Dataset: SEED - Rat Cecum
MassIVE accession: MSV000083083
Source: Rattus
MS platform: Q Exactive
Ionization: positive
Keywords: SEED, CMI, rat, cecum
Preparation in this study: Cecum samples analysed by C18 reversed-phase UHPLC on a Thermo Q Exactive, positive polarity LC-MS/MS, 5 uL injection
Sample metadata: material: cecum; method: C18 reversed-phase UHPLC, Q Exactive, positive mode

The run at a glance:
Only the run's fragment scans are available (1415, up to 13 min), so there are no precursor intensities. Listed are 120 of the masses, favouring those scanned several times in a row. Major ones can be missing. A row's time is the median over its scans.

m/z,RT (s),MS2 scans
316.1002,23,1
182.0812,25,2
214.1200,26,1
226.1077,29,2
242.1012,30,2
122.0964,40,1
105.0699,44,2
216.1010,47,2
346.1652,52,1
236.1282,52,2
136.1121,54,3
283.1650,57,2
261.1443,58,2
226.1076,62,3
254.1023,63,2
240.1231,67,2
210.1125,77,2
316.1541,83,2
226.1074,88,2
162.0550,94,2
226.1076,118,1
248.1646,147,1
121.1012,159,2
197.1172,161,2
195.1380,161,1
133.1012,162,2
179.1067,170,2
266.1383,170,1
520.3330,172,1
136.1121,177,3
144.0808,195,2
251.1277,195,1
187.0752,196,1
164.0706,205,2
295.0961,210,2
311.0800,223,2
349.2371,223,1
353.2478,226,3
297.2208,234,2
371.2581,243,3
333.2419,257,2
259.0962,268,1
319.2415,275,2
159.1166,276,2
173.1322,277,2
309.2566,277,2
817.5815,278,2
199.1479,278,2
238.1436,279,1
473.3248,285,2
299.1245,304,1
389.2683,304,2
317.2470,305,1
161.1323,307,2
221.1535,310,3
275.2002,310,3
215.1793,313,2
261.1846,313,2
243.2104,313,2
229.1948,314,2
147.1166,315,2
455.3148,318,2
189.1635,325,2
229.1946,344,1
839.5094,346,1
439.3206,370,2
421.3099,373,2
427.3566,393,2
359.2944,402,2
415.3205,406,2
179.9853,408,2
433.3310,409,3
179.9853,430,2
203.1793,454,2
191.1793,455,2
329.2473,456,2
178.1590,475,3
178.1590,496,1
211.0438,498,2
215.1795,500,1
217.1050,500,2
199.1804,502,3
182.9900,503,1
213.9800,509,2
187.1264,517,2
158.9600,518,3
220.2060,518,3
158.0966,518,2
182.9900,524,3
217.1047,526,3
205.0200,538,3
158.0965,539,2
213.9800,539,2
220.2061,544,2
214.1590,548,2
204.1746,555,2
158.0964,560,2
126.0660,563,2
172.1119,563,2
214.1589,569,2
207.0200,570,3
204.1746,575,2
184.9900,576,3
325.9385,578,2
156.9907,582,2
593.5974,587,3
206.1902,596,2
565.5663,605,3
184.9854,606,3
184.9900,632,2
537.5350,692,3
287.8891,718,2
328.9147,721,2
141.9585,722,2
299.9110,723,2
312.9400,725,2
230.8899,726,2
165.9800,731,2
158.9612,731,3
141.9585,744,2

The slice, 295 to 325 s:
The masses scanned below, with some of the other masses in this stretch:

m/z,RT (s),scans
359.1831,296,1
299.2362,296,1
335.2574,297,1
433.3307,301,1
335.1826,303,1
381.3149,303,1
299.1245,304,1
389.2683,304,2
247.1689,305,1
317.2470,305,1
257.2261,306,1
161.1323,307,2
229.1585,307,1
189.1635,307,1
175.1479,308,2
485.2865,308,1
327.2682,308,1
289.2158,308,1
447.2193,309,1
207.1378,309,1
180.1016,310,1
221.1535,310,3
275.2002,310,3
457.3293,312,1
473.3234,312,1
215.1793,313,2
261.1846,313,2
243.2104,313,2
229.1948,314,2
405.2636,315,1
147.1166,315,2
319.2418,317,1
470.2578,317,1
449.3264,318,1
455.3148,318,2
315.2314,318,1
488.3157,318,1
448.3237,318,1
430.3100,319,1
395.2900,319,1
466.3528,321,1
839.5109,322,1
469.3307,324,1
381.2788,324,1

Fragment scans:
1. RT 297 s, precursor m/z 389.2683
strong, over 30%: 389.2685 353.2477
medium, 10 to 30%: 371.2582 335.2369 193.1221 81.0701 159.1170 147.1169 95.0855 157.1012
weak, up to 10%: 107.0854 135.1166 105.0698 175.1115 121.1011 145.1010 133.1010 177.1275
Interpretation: C24H37O4+; most likely C24H36O4 as [M+H]+. No structure assigned. Confidence 0.84. Likely class: Steroids and steroid derivatives.

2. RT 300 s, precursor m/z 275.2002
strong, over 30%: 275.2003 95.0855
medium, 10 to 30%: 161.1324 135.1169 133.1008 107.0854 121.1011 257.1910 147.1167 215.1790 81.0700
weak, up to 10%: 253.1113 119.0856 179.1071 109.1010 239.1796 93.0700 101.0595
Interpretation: Ion formula C18H27O2+; adduct and structure open. Confidence 1.00.

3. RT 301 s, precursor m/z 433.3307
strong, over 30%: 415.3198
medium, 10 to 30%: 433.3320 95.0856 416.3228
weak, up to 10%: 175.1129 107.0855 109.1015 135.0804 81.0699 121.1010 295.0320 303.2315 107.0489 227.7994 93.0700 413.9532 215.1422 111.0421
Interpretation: Ion formula C27H45O4+; adduct and structure open. Confidence 0.99.

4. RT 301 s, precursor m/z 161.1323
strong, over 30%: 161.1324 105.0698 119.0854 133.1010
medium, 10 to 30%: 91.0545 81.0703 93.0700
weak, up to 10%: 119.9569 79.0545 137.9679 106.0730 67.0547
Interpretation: Ion formula C12H17+; adduct and structure open. Confidence 1.00.

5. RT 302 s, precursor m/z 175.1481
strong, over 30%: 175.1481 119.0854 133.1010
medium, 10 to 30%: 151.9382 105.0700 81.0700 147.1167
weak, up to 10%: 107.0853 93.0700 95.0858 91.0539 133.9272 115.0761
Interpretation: Ion formula C13H19+; adduct and structure open. Confidence 1.00.

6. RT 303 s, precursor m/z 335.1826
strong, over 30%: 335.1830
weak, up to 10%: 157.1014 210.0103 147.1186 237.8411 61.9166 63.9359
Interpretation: Ion formula probably C17H28NaO5+.

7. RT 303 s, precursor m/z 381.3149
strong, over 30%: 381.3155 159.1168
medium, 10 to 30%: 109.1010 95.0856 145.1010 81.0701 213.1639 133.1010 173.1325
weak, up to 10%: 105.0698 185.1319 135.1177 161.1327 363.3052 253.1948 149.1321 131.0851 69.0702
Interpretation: Ion formula C27H41O+; adduct and structure open. Confidence 1.00. Likely class: Steroids and steroid derivatives.

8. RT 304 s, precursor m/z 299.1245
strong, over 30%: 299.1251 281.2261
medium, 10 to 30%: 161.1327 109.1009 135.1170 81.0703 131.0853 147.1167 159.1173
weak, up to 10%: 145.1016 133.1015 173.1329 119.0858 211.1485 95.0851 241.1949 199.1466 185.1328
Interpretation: Ion formula probably C16H20NaO4+. Another ion of the same compound would help confirm this. Confidence 0.83.

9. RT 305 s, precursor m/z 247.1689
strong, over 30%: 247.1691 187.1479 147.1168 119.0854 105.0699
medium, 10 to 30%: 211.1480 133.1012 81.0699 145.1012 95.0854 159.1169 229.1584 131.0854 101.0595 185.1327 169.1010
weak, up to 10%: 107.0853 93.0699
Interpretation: Ion formula C16H23O2+; adduct and structure open. Confidence 1.00.

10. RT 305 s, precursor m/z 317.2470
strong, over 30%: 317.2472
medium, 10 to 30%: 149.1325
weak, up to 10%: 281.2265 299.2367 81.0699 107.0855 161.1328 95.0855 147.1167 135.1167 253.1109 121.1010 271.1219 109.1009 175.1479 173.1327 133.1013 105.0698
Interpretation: C21H33O2+; most likely C21H32O2 as [M+H]+. No structure assigned. Confidence 0.94. Likely class: Steroids and steroid derivatives.

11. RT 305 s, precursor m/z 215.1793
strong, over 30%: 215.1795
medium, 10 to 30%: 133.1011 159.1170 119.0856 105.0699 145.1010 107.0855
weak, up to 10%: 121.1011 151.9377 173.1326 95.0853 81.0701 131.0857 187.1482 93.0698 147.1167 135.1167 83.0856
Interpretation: Ion formula C16H23+; adduct and structure open. Confidence 1.00.

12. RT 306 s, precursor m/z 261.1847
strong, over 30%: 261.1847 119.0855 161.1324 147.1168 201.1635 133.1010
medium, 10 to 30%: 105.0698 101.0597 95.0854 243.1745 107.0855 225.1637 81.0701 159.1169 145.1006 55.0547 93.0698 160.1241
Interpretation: Ion formula C17H25O2+; adduct and structure open. Confidence 1.00.

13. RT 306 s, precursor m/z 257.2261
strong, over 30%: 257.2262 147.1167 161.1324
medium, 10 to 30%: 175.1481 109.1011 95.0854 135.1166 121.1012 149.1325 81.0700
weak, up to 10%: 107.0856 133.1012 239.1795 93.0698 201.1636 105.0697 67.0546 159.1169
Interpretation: Ion formula C19H29+; adduct and structure open. Confidence 1.00. Likely class: Steroids and steroid derivatives.
Ranked candidates:
Androstane-3,17-diol, CC12CCC3C(CCC4CC(O)CCC43C)C1CCC2O as [M+H-2H2O]+ 14%
CC12CCCC1C1CC=C3CC(O)CCC3(C)C1CC2 as [M+H-H2O]+ 9%
CC12CCCC=C1CCC1C2CCC2(C)C(O)CCC12 as [M+H-H2O]+ 9%
none of these 68%

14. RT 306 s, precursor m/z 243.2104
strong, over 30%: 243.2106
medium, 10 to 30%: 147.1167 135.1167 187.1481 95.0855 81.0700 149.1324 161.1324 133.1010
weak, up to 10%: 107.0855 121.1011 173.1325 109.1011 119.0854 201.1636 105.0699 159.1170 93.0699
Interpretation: Ion formula C18H27+; adduct and structure open. Confidence 1.00.

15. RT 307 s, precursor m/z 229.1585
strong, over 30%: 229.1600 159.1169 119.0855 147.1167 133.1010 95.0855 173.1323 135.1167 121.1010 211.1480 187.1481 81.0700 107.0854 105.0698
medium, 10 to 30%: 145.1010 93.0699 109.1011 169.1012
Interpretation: Ion formula C16H21O+; adduct and structure open. Confidence 0.99.

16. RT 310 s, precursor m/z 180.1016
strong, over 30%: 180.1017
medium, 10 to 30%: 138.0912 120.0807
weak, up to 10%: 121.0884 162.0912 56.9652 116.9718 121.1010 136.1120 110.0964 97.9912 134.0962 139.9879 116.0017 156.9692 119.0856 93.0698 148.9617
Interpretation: Ion formula C10H14NO2+; adduct and structure open. Confidence 0.99.

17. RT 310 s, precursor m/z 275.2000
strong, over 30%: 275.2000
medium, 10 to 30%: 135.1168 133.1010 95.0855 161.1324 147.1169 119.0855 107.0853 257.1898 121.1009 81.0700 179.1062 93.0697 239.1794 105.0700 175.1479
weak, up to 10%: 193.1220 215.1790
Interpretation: Ion formula C18H27O2+; adduct and structure open. Confidence 1.00.

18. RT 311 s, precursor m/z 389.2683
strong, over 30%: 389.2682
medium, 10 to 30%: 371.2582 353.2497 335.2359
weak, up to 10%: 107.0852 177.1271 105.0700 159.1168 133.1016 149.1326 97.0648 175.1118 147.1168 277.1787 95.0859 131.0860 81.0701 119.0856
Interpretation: Ion formula C24H37O4+; adduct and structure open. Confidence 1.00. Likely class: Steroids and steroid derivatives.

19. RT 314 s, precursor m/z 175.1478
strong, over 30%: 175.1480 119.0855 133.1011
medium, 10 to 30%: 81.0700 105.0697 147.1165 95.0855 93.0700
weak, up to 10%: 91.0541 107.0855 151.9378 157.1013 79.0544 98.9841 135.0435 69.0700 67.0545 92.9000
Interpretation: Ion formula C13H19+; adduct and structure open. Confidence 1.00.
Ranked candidates for C13H20O [M+H-H2O]+:
2,5,5-trimethyl-1,3,6,7-tetrahydronaphthalen-2-ol, CC1(O)CC=C2C(=CCCC2(C)C)C1 12%
CC1=CC2=CC(O)CC(C)(C)C2CC1 (in silico) 3%
none of these 85%

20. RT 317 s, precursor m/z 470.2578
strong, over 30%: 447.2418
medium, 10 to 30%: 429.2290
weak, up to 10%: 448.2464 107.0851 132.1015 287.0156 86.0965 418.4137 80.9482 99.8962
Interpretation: Small ions: 107.0851 C8H11+, 86.0965 C5H12N+. No formula scored well. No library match.

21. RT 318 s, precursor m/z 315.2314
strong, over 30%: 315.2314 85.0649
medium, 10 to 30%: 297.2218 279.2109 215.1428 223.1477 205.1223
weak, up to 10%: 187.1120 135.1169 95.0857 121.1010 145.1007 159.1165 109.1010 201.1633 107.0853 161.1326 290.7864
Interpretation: Ion formula C21H31O2+; adduct and structure open. Confidence 1.00. Likely class: Steroids and steroid derivatives.

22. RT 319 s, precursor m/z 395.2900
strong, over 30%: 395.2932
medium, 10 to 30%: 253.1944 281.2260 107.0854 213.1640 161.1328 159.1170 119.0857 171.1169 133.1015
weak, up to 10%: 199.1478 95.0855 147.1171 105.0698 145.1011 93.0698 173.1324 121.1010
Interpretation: Small ions: 171.1169 C13H15+, 161.1328 C12H17+, 159.1170 C12H15+, 119.0857 C9H11+, 107.0854 C8H11+. No formula scored well. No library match.

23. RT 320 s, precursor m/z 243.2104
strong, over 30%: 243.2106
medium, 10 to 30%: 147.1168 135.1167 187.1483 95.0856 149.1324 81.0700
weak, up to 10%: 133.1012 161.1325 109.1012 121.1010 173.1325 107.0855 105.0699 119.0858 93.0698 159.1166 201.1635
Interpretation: Ion formula C18H27+; adduct and structure open. Confidence 1.00.

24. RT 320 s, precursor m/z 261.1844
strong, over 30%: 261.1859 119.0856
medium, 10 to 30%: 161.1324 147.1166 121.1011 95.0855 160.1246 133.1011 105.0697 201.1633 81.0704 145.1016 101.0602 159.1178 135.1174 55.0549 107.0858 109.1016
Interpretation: Ion formula C17H25O2+; adduct and structure open. Confidence 1.00.

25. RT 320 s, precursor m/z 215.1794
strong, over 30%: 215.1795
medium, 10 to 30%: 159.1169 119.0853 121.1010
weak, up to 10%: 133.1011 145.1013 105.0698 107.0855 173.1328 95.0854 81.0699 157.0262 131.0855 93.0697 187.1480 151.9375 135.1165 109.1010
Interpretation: Ion formula C16H23+; adduct and structure open. Confidence 1.00.

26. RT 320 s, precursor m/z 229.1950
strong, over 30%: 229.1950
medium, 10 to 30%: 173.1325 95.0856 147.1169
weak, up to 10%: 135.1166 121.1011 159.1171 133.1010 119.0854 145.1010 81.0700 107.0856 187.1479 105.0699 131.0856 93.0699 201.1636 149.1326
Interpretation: Ion formula C17H25+; adduct and structure open. Confidence 0.99.

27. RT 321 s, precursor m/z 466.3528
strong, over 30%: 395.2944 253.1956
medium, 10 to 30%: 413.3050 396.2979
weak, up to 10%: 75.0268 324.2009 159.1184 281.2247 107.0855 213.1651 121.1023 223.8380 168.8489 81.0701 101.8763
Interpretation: Ion formula probably C27H48NO5+. Another ion of the same compound would help confirm this. Confidence 0.65.

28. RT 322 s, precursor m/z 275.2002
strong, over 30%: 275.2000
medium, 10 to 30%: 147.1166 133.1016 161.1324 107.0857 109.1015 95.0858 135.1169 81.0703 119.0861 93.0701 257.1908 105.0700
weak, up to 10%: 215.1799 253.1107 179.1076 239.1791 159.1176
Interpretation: Ion formula C18H27O2+; adduct and structure open. Confidence 1.00.

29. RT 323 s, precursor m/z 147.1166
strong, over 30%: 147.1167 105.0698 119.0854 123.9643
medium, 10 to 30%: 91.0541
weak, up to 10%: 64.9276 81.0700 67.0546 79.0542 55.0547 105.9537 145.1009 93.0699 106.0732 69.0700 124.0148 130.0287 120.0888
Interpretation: Ion formula C11H15+; adduct and structure open. Confidence 1.00.

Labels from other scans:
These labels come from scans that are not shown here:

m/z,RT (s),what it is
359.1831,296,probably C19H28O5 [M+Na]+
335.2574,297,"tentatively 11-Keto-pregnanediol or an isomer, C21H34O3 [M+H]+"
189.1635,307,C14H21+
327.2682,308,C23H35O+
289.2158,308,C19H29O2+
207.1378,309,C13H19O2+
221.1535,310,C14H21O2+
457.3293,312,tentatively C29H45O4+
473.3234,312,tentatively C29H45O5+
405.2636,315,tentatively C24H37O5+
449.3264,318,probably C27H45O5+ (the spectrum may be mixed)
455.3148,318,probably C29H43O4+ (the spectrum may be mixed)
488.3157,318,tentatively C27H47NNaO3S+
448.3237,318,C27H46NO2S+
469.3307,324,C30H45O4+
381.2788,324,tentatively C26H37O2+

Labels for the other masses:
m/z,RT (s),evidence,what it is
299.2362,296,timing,probably [M+H-2H2O]+ of the molecule that gives 335.2574 (tentatively 11-Keto-pregnanediol or an isomer)
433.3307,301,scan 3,C27H45O4+
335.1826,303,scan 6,tentatively C17H28NaO5+
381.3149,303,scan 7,C27H41O+
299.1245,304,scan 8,tentatively C16H20NaO4+
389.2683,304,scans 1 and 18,probably C24H36O4 [M+H]+
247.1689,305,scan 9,C16H23O2+
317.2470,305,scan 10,probably C21H32O2 [M+H]+
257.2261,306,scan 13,C19H29+
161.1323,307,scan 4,C12H17+
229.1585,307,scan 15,C16H21O+
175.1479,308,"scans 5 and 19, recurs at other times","C13H19+ (perhaps background, or a peak's tail)"
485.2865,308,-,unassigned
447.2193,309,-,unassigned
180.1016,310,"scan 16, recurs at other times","C10H14NO2+ (perhaps background, or a peak's tail)"
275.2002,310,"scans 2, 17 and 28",C18H27O2+
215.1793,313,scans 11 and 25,C16H23+
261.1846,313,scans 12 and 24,C17H25O2+
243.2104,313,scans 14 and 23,C18H27+
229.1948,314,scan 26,C17H25+
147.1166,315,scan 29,C11H15+
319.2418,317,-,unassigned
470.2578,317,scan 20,unassigned
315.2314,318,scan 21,C21H31O2+
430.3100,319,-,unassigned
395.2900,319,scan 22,unassigned
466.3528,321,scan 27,tentatively C27H48NO5+
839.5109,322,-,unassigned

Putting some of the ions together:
- At 297 s, 2 masses probably come from one molecule, tentatively 11-Keto-pregnanediol or an isomer (C21H34O3): 335.2574 [M+H]+ and 299.2362 [M+H-2H2O]+.